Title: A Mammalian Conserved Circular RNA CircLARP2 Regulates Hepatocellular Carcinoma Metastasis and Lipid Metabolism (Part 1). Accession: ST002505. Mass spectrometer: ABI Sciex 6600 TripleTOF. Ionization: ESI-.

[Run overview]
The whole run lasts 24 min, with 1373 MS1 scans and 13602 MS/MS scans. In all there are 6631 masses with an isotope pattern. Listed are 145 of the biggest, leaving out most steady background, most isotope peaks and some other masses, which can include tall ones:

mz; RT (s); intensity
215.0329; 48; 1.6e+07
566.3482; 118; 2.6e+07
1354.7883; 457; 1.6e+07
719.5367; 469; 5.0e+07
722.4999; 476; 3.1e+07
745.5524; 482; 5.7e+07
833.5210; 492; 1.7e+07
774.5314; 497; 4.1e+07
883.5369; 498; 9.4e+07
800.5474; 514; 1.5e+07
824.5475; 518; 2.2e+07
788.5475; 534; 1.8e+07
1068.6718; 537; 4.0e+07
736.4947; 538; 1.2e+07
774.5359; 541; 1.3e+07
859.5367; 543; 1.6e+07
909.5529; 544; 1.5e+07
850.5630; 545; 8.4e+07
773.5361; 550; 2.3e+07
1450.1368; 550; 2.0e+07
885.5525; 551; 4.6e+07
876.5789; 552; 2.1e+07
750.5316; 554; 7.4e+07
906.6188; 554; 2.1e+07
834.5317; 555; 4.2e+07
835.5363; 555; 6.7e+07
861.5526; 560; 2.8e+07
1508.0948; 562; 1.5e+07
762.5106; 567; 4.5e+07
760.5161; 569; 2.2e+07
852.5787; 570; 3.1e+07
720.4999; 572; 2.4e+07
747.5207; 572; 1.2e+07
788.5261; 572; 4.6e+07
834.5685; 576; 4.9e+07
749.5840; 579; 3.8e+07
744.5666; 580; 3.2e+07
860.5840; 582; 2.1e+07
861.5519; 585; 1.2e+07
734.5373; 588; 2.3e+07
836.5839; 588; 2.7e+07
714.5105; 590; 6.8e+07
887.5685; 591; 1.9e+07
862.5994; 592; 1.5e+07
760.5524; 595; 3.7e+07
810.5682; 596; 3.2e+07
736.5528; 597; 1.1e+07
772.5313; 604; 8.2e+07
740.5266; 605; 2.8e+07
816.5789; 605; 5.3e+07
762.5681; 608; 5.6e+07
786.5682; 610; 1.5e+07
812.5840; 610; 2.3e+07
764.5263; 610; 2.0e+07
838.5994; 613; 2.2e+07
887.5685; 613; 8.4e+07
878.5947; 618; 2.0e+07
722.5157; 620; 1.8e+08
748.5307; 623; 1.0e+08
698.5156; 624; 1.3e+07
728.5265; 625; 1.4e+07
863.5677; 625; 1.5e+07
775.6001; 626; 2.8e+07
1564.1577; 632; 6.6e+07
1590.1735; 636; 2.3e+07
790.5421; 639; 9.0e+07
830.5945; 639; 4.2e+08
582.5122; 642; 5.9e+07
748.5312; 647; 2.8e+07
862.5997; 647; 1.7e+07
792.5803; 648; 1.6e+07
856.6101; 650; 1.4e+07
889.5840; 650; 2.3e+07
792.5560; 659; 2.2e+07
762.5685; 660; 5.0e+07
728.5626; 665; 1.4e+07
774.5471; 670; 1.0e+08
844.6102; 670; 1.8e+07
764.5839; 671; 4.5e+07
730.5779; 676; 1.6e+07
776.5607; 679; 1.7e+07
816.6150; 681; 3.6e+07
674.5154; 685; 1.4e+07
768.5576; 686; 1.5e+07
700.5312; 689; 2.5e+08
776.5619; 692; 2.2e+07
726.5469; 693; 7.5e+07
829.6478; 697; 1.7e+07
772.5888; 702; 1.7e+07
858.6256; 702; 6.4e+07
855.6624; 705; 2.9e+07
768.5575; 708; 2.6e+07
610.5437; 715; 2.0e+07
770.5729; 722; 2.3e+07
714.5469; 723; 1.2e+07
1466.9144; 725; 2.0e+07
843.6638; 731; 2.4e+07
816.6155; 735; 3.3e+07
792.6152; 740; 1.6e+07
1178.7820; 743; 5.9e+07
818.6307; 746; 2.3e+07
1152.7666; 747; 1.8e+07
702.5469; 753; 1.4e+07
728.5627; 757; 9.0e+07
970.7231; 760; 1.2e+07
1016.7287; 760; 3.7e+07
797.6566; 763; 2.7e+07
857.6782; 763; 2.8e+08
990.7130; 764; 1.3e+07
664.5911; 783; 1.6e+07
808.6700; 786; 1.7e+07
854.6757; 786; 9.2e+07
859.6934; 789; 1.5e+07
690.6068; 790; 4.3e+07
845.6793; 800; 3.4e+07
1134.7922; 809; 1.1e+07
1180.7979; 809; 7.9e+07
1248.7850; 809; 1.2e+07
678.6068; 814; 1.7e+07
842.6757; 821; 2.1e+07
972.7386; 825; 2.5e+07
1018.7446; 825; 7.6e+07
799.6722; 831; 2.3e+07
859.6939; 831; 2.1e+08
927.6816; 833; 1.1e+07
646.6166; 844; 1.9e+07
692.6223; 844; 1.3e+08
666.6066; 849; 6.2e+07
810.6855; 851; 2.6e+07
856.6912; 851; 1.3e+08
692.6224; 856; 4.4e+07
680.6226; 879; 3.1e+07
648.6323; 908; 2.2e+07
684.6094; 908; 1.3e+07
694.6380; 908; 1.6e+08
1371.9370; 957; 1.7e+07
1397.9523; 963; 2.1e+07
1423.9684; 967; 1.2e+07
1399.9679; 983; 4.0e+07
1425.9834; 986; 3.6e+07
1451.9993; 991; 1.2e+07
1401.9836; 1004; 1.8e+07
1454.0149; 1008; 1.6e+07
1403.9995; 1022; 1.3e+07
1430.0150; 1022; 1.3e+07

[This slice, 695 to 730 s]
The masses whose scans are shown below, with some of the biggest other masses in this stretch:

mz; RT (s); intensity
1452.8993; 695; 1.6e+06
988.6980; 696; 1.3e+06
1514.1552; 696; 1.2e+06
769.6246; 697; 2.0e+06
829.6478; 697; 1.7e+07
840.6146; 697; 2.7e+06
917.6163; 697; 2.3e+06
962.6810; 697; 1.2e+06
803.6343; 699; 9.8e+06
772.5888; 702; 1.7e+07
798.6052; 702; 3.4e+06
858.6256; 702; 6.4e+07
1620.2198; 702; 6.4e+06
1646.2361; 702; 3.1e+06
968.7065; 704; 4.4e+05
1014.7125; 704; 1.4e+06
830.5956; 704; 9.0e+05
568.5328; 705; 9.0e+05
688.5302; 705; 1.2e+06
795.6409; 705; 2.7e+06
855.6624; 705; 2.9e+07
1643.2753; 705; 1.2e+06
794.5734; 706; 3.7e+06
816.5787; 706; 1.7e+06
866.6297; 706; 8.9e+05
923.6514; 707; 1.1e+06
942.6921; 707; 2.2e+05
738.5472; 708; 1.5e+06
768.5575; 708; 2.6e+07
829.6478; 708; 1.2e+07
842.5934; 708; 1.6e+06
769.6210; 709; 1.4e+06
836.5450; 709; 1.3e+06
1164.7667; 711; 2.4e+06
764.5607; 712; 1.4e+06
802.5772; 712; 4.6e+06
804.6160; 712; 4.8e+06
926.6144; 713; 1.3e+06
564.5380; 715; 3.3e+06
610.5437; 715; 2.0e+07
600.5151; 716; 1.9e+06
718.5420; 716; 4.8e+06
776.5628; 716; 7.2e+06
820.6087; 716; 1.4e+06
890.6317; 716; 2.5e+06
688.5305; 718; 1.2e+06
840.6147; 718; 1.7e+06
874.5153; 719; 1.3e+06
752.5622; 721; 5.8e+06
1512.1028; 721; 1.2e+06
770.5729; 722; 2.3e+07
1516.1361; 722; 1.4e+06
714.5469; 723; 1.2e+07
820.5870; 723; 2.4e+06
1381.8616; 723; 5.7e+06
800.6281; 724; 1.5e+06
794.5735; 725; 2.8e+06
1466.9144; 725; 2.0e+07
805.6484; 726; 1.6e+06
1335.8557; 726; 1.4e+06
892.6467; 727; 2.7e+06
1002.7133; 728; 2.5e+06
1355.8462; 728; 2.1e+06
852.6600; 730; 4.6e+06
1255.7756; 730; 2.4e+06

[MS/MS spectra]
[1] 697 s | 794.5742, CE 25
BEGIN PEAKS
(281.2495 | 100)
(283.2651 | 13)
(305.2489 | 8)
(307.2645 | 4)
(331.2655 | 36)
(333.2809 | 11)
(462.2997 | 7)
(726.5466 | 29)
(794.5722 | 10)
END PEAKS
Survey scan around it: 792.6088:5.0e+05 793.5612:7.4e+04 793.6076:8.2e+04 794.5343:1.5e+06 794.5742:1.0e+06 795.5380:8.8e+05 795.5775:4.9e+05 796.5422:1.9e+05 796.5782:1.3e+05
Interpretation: Likely formula C45H82NO8P ([M-H]-, ion C45H81NO8P-). Likely class: Glycerophospholipids.
Peak assignments:
m/z 281.2495 C18H33O2-
m/z 283.2651 C18H35O2-
m/z 305.2489 C20H33O2-
m/z 307.2645 C20H35O2-
m/z 331.2655 C22H35O2-
m/z 333.2809 C22H37O2-
m/z 462.2997 C23H45NO6P-
m/z 726.5466 C41H77NO7P- (loss of C4H4O)
m/z 794.5722 C45H81NO8P- (precursor)

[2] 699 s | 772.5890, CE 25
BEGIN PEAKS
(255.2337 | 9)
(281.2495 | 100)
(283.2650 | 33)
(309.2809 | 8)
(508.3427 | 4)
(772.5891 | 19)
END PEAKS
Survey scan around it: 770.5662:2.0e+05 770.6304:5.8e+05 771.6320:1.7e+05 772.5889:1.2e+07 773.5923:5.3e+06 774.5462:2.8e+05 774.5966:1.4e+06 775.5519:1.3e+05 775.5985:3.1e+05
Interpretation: Likely formula C43H84NO8P ([M-H]-, ion C43H83NO8P-). Likely class: Glycerophospholipids.
Chance of each structure for C43H84NO8P [M-H]-:
PE-NMe2(18:1(11Z)/18:0), CCCCCCC=CCCCCCCCCCC(=O)OCC(COP(=O)(O)OCCN(C)C)OC(=O)CCCCCCCCCCCCCCCCC (7%)
CCCCCCCCC=CCCCCCCCC(=O)OC(COC(=O)CCCCCCCCCCCCCCCCC)COP(=O)([O-])OC[N+](C)(C)C (4%)
none of these (89%)
Peak assignments:
m/z 255.2337 C16H31O2-
m/z 281.2495 C18H33O2-
m/z 283.2650 C18H35O2-
m/z 309.2809 C20H37O2-
m/z 508.3427 C25H51NO7P-
m/z 772.5891 C43H83NO8P- (precursor)

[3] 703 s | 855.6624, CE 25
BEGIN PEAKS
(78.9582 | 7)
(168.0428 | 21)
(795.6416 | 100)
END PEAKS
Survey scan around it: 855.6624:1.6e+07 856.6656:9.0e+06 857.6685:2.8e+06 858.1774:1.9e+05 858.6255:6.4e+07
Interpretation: Likely formula C47H91N2O6P ([M+HCOO]-, ion C48H92N2O8P-).
Peak assignments:
m/z 168.0428 C4H11NO4P-
m/z 795.6416 C46H88N2O6P- (loss of C2H4O2)

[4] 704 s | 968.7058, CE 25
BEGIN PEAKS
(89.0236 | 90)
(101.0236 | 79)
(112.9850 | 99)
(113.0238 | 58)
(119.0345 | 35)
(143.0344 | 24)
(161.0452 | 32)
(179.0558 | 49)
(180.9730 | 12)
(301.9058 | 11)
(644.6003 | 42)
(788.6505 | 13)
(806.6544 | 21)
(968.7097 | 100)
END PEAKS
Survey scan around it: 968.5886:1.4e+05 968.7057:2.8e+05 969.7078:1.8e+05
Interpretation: Precursor loses C12H20O10 to 644.6003. Formula: undetermined. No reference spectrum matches.

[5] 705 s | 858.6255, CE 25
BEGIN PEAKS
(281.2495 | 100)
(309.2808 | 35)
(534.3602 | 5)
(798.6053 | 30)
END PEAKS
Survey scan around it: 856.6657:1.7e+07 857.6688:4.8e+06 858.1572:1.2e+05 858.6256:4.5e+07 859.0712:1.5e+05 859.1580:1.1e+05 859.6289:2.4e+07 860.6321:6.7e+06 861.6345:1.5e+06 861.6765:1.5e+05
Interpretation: Level 3: PC 18:1_20:1 | C46H88NO8P | [M+HCOO]-. Double-bond positions are not determined.
Peak assignments:
m/z 281.2495 C18H33O2-
m/z 309.2808 C20H37O2-
m/z 798.6053 C45H85NO8P- (loss of C2H4O2)

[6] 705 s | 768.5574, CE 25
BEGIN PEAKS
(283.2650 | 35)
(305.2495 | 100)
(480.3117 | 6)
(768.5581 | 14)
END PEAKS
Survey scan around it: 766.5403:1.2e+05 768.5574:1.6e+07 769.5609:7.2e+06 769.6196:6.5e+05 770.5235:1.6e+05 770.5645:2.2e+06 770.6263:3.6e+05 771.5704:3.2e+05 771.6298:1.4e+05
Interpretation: [M-H]- of PE 18:0_20:3, C43H80NO8P (rule-based lipid annotation).
Peak assignments:
m/z 283.2650 C18H35O2-
m/z 305.2495 C20H33O2-
m/z 480.3117 C23H47NO7P-
m/z 768.5581 C43H79NO8P- (precursor)

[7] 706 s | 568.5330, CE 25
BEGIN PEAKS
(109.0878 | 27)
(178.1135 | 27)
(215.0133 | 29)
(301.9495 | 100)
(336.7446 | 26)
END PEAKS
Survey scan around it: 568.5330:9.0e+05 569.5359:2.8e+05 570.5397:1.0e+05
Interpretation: Tentative composition C35H70NO4-. Much of the strong signal is not assigned to this ion.

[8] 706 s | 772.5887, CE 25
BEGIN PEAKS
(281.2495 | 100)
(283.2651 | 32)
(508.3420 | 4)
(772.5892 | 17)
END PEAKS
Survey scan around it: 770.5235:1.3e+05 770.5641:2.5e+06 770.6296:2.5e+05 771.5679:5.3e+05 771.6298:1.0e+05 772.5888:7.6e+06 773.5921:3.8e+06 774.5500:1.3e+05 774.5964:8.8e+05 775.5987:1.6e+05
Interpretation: Likely formula C43H84NO8P ([M-H]-, ion C43H83NO8P-). Likely class: Glycerophospholipids.
Chance of each structure for C43H84NO8P [M-H]-:
PE-NMe2(18:1(11Z)/18:0), CCCCCCC=CCCCCCCCCCC(=O)OCC(COP(=O)(O)OCCN(C)C)OC(=O)CCCCCCCCCCCCCCCCC (7%)
CCCCCCCCC=CCCCCCCCC(=O)OC(COC(=O)CCCCCCCCCCCCCCCCC)COP(=O)([O-])OC[N+](C)(C)C (4%)
none of these (89%)
Peak assignments:
m/z 281.2495 C18H33O2-
m/z 283.2651 C18H35O2-
m/z 508.3420 C25H51NO7P-
m/z 772.5892 C43H83NO8P- (precursor)

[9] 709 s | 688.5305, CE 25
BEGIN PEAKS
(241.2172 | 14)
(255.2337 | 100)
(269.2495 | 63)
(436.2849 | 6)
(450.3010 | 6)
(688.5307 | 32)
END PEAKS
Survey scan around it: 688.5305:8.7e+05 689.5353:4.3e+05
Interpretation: Likely formula C38H76NO7P ([M-H]-, ion C38H75NO7P-).
Peak assignments:
m/z 241.2172 C15H29O2-
m/z 255.2337 C16H31O2-
m/z 269.2495 C17H33O2-
m/z 436.2849 C21H43NO6P-
m/z 450.3010 C22H45NO6P-
m/z 688.5307 C38H75NO7P- (precursor)

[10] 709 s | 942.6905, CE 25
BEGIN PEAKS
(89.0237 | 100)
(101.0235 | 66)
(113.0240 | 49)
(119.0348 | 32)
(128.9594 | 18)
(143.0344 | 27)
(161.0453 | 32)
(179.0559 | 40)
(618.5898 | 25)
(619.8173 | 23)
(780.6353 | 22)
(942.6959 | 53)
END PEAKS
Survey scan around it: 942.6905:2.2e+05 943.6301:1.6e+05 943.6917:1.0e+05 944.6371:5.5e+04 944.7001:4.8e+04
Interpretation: Likely formula C52H97NO13 ([M-H]-, ion C52H96NO13-). Likely class: Sphingolipids.
Peak assignments:
m/z 89.0237 C3H5O3-
m/z 113.0240 C5H5O3-
m/z 119.0348 C4H7O4-
m/z 143.0344 C6H7O4-
m/z 161.0453 C6H9O5-
m/z 179.0559 C6H11O6-
m/z 942.6959 C52H96NO13- (precursor)

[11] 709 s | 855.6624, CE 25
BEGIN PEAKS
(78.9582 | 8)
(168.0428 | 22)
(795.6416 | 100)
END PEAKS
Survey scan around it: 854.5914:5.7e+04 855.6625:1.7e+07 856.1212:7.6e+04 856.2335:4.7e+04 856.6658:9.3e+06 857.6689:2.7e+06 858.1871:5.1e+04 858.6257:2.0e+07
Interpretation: Likely formula C47H91N2O6P ([M+HCOO]-, ion C48H92N2O8P-).
Peak assignments:
m/z 168.0428 C4H11NO4P-
m/z 795.6416 C46H88N2O6P- (loss of C2H4O2)

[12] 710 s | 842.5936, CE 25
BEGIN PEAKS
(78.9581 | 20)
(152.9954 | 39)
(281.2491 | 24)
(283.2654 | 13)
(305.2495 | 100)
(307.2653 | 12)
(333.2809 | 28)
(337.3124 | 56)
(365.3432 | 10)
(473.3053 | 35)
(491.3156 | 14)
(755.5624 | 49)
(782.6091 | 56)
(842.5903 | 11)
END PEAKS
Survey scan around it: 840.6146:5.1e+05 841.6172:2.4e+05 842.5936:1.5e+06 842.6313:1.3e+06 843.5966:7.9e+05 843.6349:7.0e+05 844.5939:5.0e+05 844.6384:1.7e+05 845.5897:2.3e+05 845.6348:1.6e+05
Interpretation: [M-H]- of PS 18:1_22:1, C46H86NO10P (rule-based lipid annotation).
Peak assignments:
m/z 152.9954 C3H6O5P-
m/z 281.2491 C18H33O2-
m/z 283.2654 C18H35O2-
m/z 305.2495 C20H33O2-
m/z 307.2653 C20H35O2-
m/z 333.2809 C22H37O2-
m/z 337.3124 C22H41O2-
m/z 365.3432 C24H45O2-
m/z 473.3053 C25H46O6P-
m/z 491.3156 C25H48O7P-
m/z 755.5624 C43H80O8P- (loss of C3H5NO2)
m/z 842.5903 C46H85NO10P- (precursor)

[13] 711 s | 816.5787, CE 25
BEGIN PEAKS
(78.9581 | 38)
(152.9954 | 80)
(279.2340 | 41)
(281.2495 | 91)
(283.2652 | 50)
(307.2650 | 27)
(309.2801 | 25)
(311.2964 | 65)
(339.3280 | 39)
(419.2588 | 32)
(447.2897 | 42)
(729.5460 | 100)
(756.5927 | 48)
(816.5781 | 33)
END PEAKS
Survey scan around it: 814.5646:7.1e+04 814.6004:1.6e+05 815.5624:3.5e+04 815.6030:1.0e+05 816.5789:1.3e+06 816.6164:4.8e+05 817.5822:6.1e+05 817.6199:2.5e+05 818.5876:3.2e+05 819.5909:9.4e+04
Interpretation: Fragments are those of a phosphatidylserine. Mass fits PS 38:1, C44H84NO10P, as [M-H]-.
Peak assignments:
m/z 152.9954 C3H6O5P-
m/z 279.2340 C18H31O2-
m/z 281.2495 C18H33O2-
m/z 283.2652 C18H35O2-
m/z 307.2650 C20H35O2-
m/z 309.2801 C20H37O2-
m/z 311.2964 C20H39O2-
m/z 339.3280 C22H43O2-
m/z 419.2588 C21H40O6P-
m/z 447.2897 C23H44O6P-
m/z 729.5460 C41H78O8P- (loss of C3H5NO2)
m/z 816.5781 C44H83NO10P- (precursor)

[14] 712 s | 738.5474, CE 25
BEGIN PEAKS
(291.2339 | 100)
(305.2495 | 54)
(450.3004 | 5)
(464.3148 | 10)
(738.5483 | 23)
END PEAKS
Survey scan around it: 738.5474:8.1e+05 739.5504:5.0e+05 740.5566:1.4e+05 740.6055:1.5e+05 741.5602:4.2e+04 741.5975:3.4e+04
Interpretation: Likely formula C42H78NO7P ([M-H]-, ion C42H77NO7P-). Likely class: Glycerophospholipids.
Peak assignments:
m/z 291.2339 C19H31O2-
m/z 305.2495 C20H33O2-
m/z 450.3004 C22H45NO6P-
m/z 464.3148 C23H47NO6P-
m/z 738.5483 C42H77NO7P- (precursor)

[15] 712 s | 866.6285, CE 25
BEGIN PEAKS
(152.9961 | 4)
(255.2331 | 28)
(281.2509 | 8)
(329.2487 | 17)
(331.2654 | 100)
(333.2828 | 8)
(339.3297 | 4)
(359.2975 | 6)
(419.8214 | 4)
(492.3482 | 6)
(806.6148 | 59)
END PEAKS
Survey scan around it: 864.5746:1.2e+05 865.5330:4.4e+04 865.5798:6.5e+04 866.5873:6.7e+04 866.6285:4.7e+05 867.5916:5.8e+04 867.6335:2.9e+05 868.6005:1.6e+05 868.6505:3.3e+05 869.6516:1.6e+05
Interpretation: Tentatively the lipid PC O-40:5 (C48H88NO7P, [M+HCOO]-).
Peak assignments:
m/z 152.9961 C3H6O5P-
m/z 255.2331 C16H31O2-
m/z 329.2487 C22H33O2-
m/z 331.2654 C22H35O2-
m/z 359.2975 C24H39O2-
m/z 492.3482 C25H51NO6P-

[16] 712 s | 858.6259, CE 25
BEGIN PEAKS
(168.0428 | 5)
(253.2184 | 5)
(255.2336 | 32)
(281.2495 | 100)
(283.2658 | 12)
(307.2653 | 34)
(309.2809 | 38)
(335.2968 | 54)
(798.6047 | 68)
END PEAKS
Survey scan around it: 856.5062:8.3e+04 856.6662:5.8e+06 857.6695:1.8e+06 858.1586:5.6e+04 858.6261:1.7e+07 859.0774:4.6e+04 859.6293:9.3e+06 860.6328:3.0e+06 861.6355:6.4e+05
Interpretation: Level 3: PC 38:2 | C46H88NO8P | [M+HCOO]-.
Peak assignments:
m/z 168.0428 C4H11NO4P-
m/z 253.2184 C16H29O2-
m/z 255.2336 C16H31O2-
m/z 281.2495 C18H33O2-
m/z 283.2658 C18H35O2-
m/z 307.2653 C20H35O2-
m/z 309.2809 C20H37O2-
m/z 335.2968 C22H39O2-
m/z 798.6047 C45H85NO8P- (loss of C2H4O2)

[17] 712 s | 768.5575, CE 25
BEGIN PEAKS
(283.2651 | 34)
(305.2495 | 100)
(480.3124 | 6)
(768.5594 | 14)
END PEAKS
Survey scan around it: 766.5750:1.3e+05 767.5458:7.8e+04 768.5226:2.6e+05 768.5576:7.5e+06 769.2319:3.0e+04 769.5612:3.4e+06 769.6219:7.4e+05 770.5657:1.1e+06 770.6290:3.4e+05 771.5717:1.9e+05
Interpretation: [M-H]- of PE 18:0_20:3, C43H80NO8P (rule-based lipid annotation).
Peak assignments:
m/z 283.2651 C18H35O2-
m/z 305.2495 C20H33O2-
m/z 768.5594 C43H79NO8P- (precursor)

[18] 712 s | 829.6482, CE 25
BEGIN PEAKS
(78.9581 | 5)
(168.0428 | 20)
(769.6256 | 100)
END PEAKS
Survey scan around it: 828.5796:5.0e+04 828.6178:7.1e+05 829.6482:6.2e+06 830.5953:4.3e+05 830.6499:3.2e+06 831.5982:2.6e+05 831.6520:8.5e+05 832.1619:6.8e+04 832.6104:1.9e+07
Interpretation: [M+HCOO]- of SM 40:2;O2, C45H89N2O6P (rule-based lipid annotation). Sum composition; the individual chains are not resolved.
Peak assignments:
m/z 168.0428 C4H11NO4P-
m/z 769.6256 C44H86N2O6P- (loss of C2H4O2)

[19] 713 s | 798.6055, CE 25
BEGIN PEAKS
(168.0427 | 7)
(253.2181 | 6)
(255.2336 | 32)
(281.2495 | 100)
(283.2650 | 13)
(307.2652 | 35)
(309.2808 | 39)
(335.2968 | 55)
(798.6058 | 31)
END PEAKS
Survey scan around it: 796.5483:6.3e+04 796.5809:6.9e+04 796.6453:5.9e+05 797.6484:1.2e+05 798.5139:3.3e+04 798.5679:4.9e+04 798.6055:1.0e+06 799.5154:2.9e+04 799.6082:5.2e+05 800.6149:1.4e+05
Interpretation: Appears at about the same time as scan 5, whose fragments include this mass, so it may be a piece broken off in the ion source. Going by this scan only: Likely formula C45H86NO8P ([M-H]-, ion C45H85NO8P-). Likely class: Glycerophospholipids.
Peak assignments:
m/z 168.0427 C4H11NO4P-
m/z 253.2181 C16H29O2-
m/z 255.2336 C16H31O2-
m/z 281.2495 C18H33O2-
m/z 283.2650 C18H35O2-
m/z 307.2652 C20H35O2-
m/z 309.2808 C20H37O2-
m/z 335.2968 C22H39O2-
m/z 798.6058 C45H85NO8P- (precursor)

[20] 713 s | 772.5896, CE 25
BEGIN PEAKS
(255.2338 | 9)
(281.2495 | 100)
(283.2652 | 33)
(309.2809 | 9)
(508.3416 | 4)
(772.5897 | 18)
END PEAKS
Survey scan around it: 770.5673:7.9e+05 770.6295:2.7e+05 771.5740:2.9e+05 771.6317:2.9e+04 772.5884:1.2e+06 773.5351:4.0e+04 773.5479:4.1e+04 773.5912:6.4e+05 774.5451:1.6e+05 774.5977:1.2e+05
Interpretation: Likely formula C43H84NO8P ([M-H]-, ion C43H83NO8P-). Likely class: Glycerophospholipids.
Chance of each structure for C43H84NO8P [M-H]-:
PE-NMe2(18:1(11Z)/18:0), CCCCCCC=CCCCCCCCCCC(=O)OCC(COP(=O)(O)OCCN(C)C)OC(=O)CCCCCCCCCCCCCCCCC (7%)
CCCCCCCCC=CCCCCCCCC(=O)OC(COC(=O)CCCCCCCCCCCCCCCCC)COP(=O)([O-])OC[N+](C)(C)C (4%)
none of these (89%)
Peak assignments:
m/z 255.2338 C16H31O2-
m/z 281.2495 C18H33O2-
m/z 283.2652 C18H35O2-
m/z 309.2809 C20H37O2-
m/z 508.3416 C25H51NO7P-
m/z 772.5897 C43H83NO8P- (precursor)

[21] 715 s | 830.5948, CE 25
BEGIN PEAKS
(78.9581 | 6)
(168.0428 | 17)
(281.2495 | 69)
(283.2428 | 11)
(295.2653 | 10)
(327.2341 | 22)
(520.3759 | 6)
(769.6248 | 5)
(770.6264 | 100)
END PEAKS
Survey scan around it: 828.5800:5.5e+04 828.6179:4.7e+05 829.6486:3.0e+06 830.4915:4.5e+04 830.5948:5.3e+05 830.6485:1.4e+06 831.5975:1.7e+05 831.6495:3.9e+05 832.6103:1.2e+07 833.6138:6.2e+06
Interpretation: Tentative composition C45H85NO10P-. This scan alone may not settle the call. The spectrum may be mixed.
Peak assignments:
m/z 168.0428 C4H11NO4P-
m/z 281.2495 C18H33O2-
m/z 295.2653 C19H35O2-
m/z 327.2341 C22H31O2-

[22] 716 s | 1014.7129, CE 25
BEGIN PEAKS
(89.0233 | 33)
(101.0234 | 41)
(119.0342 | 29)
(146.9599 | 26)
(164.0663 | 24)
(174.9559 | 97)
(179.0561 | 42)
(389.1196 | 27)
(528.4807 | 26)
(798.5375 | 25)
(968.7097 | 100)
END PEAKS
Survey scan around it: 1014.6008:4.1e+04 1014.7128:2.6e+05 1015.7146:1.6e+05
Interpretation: Tentative composition C55H100NO15-. This scan alone may not settle the call.

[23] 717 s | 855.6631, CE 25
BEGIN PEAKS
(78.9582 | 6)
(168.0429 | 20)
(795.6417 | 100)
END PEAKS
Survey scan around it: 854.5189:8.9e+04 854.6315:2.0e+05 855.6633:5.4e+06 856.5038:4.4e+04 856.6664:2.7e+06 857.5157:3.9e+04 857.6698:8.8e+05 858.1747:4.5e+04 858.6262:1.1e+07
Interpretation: Likely formula C47H91N2O6P ([M+HCOO]-, ion C48H92N2O8P-). Likely class: Sphingolipids.
Peak assignments:
m/z 168.0429 C4H11NO4P-
m/z 795.6417 C46H88N2O6P- (loss of C2H4O2)

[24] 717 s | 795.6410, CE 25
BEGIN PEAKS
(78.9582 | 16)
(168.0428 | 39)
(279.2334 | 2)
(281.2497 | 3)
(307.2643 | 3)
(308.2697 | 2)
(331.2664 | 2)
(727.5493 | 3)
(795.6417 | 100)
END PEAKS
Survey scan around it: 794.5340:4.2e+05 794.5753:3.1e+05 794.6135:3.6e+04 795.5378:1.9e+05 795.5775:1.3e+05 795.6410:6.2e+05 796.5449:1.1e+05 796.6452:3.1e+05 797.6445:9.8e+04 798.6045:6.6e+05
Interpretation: This mass peaks at the same time as that of scan 3, whose fragments include this mass, so it may be a piece formed before the scan. Going by this scan only: Likely the lipid SM 41:3;O2 (C46H89N2O6P, [M-H]-).
Peak assignments:
m/z 168.0428 C4H11NO4P-
m/z 279.2334 C18H31O2-
m/z 281.2497 C18H33O2-
m/z 307.2643 C20H35O2-
m/z 795.6417 C46H88N2O6P- (precursor)

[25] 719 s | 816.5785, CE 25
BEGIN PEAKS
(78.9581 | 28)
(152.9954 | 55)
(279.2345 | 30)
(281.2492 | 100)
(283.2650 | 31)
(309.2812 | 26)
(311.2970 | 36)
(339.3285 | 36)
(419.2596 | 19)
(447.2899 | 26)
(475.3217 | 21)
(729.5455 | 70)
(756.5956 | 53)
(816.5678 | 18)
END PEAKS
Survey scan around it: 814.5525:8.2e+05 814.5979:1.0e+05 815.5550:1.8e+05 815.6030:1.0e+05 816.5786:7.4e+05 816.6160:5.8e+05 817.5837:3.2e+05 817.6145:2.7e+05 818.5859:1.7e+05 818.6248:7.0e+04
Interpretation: Level 3: PS 38:1 | C44H84NO10P | [M-H]-.
Peak assignments:
m/z 152.9954 C3H6O5P-
m/z 279.2345 C18H31O2-
m/z 281.2492 C18H33O2-
m/z 283.2650 C18H35O2-
m/z 309.2812 C20H37O2-
m/z 311.2970 C20H39O2-
m/z 339.3285 C22H43O2-
m/z 419.2596 C28H35O3-
m/z 447.2899 C23H44O6P-
m/z 475.3217 C25H48O6P-
m/z 729.5455 C41H78O8P- (loss of C3H5NO2)

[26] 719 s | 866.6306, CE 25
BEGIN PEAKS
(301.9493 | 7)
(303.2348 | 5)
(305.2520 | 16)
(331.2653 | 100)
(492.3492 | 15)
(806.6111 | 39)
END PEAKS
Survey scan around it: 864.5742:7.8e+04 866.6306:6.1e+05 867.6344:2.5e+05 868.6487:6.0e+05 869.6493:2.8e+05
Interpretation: Tentatively the lipid PC O-40:5 (C48H88NO7P, [M+HCOO]-).
Peak assignments:
m/z 303.2348 C20H31O2-
m/z 331.2653 C22H35O2-
m/z 806.6111 C47H85NO7P- (loss of C2H4O2)

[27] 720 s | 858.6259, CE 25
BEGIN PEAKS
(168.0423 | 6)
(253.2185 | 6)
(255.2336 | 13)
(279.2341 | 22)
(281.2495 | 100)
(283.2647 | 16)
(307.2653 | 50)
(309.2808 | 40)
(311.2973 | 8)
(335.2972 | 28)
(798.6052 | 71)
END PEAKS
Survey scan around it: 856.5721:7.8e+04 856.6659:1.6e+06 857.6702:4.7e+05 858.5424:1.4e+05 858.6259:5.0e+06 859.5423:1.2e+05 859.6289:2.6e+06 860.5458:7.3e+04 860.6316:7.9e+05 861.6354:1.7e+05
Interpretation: Level 3: PC 38:2 | C46H88NO8P | [M+HCOO]-.
Peak assignments:
m/z 253.2185 C16H29O2-
m/z 255.2336 C16H31O2-
m/z 279.2341 C18H31O2-
m/z 281.2495 C18H33O2-
m/z 283.2647 C18H35O2-
m/z 307.2653 C20H35O2-
m/z 309.2808 C20H37O2-
m/z 311.2973 C20H39O2-
m/z 335.2972 C22H39O2-
m/z 798.6052 C45H85NO8P- (loss of C2H4O2)

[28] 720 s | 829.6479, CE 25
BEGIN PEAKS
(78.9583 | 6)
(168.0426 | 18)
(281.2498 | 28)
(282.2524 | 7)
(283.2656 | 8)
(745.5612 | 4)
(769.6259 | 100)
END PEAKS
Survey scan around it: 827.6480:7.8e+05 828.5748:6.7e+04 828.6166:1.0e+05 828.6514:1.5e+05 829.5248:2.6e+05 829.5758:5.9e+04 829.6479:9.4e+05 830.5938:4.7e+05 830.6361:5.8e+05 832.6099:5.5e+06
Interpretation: [M+HCOO]- of SM 40:2;O2, C45H89N2O6P (rule-based lipid annotation).
Peak assignments:
m/z 78.9583 O3P-
m/z 168.0426 C4H11NO4P-
m/z 281.2498 C18H33O2-
m/z 283.2656 C18H35O2-
m/z 769.6259 C44H86N2O6P- (loss of C2H4O2)

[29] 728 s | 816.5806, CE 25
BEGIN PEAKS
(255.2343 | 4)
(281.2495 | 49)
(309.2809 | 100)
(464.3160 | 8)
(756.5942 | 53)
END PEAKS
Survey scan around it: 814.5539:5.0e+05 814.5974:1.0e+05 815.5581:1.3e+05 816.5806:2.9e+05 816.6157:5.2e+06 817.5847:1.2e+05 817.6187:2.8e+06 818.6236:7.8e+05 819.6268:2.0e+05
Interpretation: Composition C44H83NO10P-; not identified further. Likely class: Glycerophospholipids. This scan alone may not settle the call. The spectrum may be mixed.
Peak assignments:
m/z 255.2343 C16H31O2-
m/z 281.2495 C18H33O2-
m/z 309.2809 C20H37O2-
m/z 464.3160 C23H47NO6P-

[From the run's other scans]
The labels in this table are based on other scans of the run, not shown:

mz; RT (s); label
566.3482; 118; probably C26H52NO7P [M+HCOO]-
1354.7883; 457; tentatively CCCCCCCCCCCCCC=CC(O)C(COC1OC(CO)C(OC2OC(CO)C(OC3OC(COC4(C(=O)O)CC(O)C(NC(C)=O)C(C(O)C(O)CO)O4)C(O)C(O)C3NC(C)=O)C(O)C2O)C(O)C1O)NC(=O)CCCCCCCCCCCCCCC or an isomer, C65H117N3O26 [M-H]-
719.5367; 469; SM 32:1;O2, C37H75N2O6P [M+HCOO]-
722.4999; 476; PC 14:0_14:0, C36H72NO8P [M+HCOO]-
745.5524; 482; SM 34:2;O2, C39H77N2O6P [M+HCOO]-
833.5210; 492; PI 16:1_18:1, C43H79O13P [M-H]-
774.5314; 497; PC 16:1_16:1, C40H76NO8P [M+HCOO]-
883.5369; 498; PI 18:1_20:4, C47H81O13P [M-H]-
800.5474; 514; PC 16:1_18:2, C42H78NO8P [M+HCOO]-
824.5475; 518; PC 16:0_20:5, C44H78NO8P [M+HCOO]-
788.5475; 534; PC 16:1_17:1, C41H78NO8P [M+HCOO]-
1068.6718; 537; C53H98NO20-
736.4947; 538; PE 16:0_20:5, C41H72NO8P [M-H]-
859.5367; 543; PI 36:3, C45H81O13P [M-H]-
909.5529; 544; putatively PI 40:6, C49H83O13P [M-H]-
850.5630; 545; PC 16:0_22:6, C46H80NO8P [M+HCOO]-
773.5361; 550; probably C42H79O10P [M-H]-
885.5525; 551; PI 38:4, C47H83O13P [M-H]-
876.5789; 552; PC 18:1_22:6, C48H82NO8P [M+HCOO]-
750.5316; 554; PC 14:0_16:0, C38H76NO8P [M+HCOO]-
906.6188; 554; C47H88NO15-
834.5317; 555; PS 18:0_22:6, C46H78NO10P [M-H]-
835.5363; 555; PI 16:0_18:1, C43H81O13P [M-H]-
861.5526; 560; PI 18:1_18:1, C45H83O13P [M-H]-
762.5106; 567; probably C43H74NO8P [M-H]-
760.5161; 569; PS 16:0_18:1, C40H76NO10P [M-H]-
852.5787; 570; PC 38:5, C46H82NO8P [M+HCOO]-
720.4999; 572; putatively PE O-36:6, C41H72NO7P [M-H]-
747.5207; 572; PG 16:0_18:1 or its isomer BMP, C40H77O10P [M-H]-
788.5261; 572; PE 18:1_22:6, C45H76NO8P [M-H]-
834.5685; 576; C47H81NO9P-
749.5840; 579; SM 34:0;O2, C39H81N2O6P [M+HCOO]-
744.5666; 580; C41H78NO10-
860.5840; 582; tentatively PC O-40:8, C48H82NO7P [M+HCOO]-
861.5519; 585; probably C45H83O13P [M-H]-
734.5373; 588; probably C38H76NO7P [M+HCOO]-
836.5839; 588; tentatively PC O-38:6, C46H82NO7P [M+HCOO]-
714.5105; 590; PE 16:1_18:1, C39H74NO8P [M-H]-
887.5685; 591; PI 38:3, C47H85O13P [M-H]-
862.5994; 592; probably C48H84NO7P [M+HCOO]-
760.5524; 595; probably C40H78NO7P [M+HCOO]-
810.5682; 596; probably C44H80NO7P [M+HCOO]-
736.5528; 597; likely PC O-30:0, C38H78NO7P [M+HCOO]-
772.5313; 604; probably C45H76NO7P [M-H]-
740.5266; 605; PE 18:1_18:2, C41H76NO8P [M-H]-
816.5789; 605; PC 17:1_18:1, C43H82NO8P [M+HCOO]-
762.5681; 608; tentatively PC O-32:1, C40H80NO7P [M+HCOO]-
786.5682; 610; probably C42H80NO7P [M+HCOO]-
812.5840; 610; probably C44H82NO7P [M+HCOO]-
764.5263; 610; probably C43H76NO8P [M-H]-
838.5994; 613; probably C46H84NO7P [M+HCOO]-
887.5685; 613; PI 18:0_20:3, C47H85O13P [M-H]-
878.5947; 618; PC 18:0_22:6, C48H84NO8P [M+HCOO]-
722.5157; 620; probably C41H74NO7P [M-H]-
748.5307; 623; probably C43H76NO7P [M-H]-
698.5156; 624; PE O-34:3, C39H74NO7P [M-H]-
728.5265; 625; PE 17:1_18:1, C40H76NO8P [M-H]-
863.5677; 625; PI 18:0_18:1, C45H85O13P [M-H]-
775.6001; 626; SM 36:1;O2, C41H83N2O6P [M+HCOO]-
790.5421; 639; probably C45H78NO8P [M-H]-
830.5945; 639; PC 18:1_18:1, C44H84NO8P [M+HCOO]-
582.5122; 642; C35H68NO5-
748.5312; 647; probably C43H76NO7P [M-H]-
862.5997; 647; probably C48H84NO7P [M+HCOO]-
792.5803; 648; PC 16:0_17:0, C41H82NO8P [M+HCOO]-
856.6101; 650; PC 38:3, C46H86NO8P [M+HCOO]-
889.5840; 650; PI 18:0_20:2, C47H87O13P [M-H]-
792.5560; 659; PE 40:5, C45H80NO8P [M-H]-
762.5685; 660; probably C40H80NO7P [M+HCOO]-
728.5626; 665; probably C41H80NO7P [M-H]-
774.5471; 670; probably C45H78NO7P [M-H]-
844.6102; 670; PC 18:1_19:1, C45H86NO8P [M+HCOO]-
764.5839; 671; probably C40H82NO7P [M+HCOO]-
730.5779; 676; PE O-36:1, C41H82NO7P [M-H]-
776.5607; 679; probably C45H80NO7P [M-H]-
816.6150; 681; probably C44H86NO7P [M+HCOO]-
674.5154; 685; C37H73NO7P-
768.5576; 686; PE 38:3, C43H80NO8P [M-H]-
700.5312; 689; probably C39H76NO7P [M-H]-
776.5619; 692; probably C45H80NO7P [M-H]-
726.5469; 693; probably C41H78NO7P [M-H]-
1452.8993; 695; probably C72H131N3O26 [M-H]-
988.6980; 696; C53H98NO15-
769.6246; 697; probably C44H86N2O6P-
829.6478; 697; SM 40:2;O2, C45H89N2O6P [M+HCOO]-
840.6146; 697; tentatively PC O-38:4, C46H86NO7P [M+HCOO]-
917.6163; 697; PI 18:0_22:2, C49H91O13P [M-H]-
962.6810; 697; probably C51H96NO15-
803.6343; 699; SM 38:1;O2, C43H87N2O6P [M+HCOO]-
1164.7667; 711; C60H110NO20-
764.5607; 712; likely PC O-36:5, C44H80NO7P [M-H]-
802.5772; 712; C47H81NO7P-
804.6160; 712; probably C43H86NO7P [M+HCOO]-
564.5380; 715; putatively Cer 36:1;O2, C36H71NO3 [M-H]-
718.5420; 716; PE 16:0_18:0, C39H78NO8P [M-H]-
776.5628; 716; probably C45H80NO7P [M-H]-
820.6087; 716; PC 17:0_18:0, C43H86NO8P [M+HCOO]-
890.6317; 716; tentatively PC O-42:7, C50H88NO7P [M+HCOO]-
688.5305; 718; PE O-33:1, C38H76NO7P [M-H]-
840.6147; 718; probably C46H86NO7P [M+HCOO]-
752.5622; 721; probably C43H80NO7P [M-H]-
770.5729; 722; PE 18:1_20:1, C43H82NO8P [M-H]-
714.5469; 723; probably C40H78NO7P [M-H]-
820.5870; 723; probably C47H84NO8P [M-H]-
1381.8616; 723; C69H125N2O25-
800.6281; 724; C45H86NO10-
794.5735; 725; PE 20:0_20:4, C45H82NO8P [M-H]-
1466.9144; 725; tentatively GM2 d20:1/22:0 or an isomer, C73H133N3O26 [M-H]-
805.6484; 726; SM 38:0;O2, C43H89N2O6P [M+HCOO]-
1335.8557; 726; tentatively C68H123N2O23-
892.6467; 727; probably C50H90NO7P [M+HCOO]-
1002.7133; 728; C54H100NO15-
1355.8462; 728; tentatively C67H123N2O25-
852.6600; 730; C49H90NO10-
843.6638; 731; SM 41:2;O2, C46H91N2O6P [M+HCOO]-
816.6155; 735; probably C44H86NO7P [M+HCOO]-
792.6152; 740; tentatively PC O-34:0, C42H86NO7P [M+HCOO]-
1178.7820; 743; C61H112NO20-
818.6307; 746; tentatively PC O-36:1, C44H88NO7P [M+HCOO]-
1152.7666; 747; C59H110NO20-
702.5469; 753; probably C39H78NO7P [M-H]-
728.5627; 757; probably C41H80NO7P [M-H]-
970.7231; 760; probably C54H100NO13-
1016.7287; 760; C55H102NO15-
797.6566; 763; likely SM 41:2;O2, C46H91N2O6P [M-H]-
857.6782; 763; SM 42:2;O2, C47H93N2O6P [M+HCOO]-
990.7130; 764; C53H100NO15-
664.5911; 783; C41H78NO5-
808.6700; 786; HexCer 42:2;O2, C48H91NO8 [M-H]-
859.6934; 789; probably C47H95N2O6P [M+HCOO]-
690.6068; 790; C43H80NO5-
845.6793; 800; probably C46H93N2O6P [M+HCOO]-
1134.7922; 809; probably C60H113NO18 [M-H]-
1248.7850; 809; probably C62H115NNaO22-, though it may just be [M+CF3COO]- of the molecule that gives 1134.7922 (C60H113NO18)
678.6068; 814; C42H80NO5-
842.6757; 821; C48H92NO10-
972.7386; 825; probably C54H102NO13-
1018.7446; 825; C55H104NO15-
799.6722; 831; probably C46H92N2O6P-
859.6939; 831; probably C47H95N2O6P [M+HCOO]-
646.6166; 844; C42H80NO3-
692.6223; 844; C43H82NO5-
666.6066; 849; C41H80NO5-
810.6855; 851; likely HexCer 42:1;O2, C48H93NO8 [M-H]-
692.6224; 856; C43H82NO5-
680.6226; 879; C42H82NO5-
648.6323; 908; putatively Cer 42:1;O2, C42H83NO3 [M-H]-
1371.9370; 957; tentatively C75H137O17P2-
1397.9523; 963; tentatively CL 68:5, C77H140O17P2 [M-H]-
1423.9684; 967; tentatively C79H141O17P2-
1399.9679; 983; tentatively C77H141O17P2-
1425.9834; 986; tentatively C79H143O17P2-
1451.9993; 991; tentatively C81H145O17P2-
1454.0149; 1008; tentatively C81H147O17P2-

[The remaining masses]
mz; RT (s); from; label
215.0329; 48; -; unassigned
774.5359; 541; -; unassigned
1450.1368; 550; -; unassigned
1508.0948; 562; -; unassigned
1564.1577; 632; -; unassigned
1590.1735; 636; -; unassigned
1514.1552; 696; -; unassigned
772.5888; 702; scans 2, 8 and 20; probably C43H84NO8P [M-H]-
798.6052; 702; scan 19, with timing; C45H85NO8P-, probably an in-source fragment of the molecule that gives 858.6256 (PC 18:1_20:1)
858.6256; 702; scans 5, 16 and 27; PC 18:1_20:1, C46H88NO8P [M+HCOO]-
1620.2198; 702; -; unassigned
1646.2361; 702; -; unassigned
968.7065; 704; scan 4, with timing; probably an in-source fragment of the molecule that gives 1014.7125 (tentatively C55H100NO15-)
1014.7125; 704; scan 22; tentatively C55H100NO15-
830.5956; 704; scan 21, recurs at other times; tentatively C45H85NO10P- (the spectrum may be mixed) (perhaps background, or a peak's tail)
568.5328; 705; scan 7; tentatively C35H70NO4- (the spectrum may be mixed)
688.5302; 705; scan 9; probably C38H76NO7P [M-H]-
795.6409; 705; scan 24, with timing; likely SM 41:3;O2, C46H89N2O6P [M-H]-, though it may just be an in-source fragment of the molecule that gives 855.6624 (C47H91N2O6P)
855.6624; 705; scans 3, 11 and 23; probably C47H91N2O6P [M+HCOO]-
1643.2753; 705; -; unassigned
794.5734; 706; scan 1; probably C45H82NO8P [M-H]-
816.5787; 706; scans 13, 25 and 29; PS 38:1, C44H84NO10P [M-H]-
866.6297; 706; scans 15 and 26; tentatively PC O-40:5, C48H88NO7P [M+HCOO]-
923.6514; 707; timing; probably [M+HCOO+HCOONa]- of the molecule that gives 855.6624 (C47H91N2O6P)
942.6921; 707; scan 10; probably C52H97NO13 [M-H]-
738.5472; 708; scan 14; probably C42H78NO7P [M-H]-
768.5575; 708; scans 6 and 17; PE 18:0_20:3, C43H80NO8P [M-H]-
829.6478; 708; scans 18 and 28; SM 40:2;O2, C45H89N2O6P [M+HCOO]-
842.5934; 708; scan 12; PS 18:1_22:1, C46H86NO10P [M-H]-
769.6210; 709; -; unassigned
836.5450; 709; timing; probably [M-H+HCOONa]- of the molecule that gives 768.5575 (PE 18:0_20:3)
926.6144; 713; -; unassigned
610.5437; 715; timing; probably [M+HCOO]- of the molecule that gives 564.5380 (putatively Cer 36:1;O2)
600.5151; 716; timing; probably [M+Cl]- of the molecule that gives 564.5380 (putatively Cer 36:1;O2)
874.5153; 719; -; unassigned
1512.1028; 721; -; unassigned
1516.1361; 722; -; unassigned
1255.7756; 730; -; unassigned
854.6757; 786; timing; probably [M+HCOO]- of the molecule that gives 808.6700 (HexCer 42:2;O2)
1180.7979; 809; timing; probably [M+HCOO]- of the molecule that gives 1134.7922 (C60H113NO18)
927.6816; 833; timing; probably [M+HCOO+HCOONa]- of the molecule that gives 859.6939 (C47H95N2O6P)
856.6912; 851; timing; probably [M+HCOO]- of the molecule that gives 810.6855 (likely HexCer 42:1;O2)
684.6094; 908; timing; probably [M+Cl]- of the molecule that gives 648.6323 (putatively Cer 42:1;O2)
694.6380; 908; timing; probably [M+HCOO]- of the molecule that gives 648.6323 (putatively Cer 42:1;O2)
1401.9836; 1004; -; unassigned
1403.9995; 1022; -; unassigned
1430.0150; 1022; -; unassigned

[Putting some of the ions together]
- At 702 s, 2 masses probably come from one molecule, PC 18:1_20:1 (C46H88NO8P): 858.6256 [M+HCOO]- and 798.6052 fragment.
- At 705 s, 2 masses probably come from one molecule, C47H91N2O6P: 855.6624 [M+HCOO]- and 923.6514 [M+HCOO+HCOONa]-.
- At 708 s, 2 masses probably come from one molecule, PE 18:0_20:3 (C43H80NO8P): 768.5575 [M-H]- and 836.5450 [M-H+HCOONa]-.
- At 715 s, 3 masses probably come from one molecule, putatively Cer 36:1;O2 (C36H71NO3): 564.5380 [M-H]-, 610.5437 [M+HCOO]- and 600.5151 [M+Cl]-.
- At 786 s, 2 masses probably come from one molecule, HexCer 42:2;O2 (C48H91NO8): 808.6700 [M-H]- and 854.6757 [M+HCOO]-.
- At 809 s, 2 masses probably come from one molecule, C60H113NO18: 1134.7922 [M-H]- and 1180.7979 [M+HCOO]-.
- At 831 s, 2 masses probably come from one molecule, C47H95N2O6P: 859.6939 [M+HCOO]- and 927.6816 [M+HCOO+HCOONa]-.
- At 851 s, 2 masses probably come from one molecule, likely HexCer 42:1;O2 (C48H93NO8): 810.6855 [M-H]- and 856.6912 [M+HCOO]-.
- At 908 s, 3 masses probably come from one molecule, putatively Cer 42:1;O2 (C42H83NO3): 648.6323 [M-H]-, 694.6380 [M+HCOO]- and 684.6094 [M+Cl]-.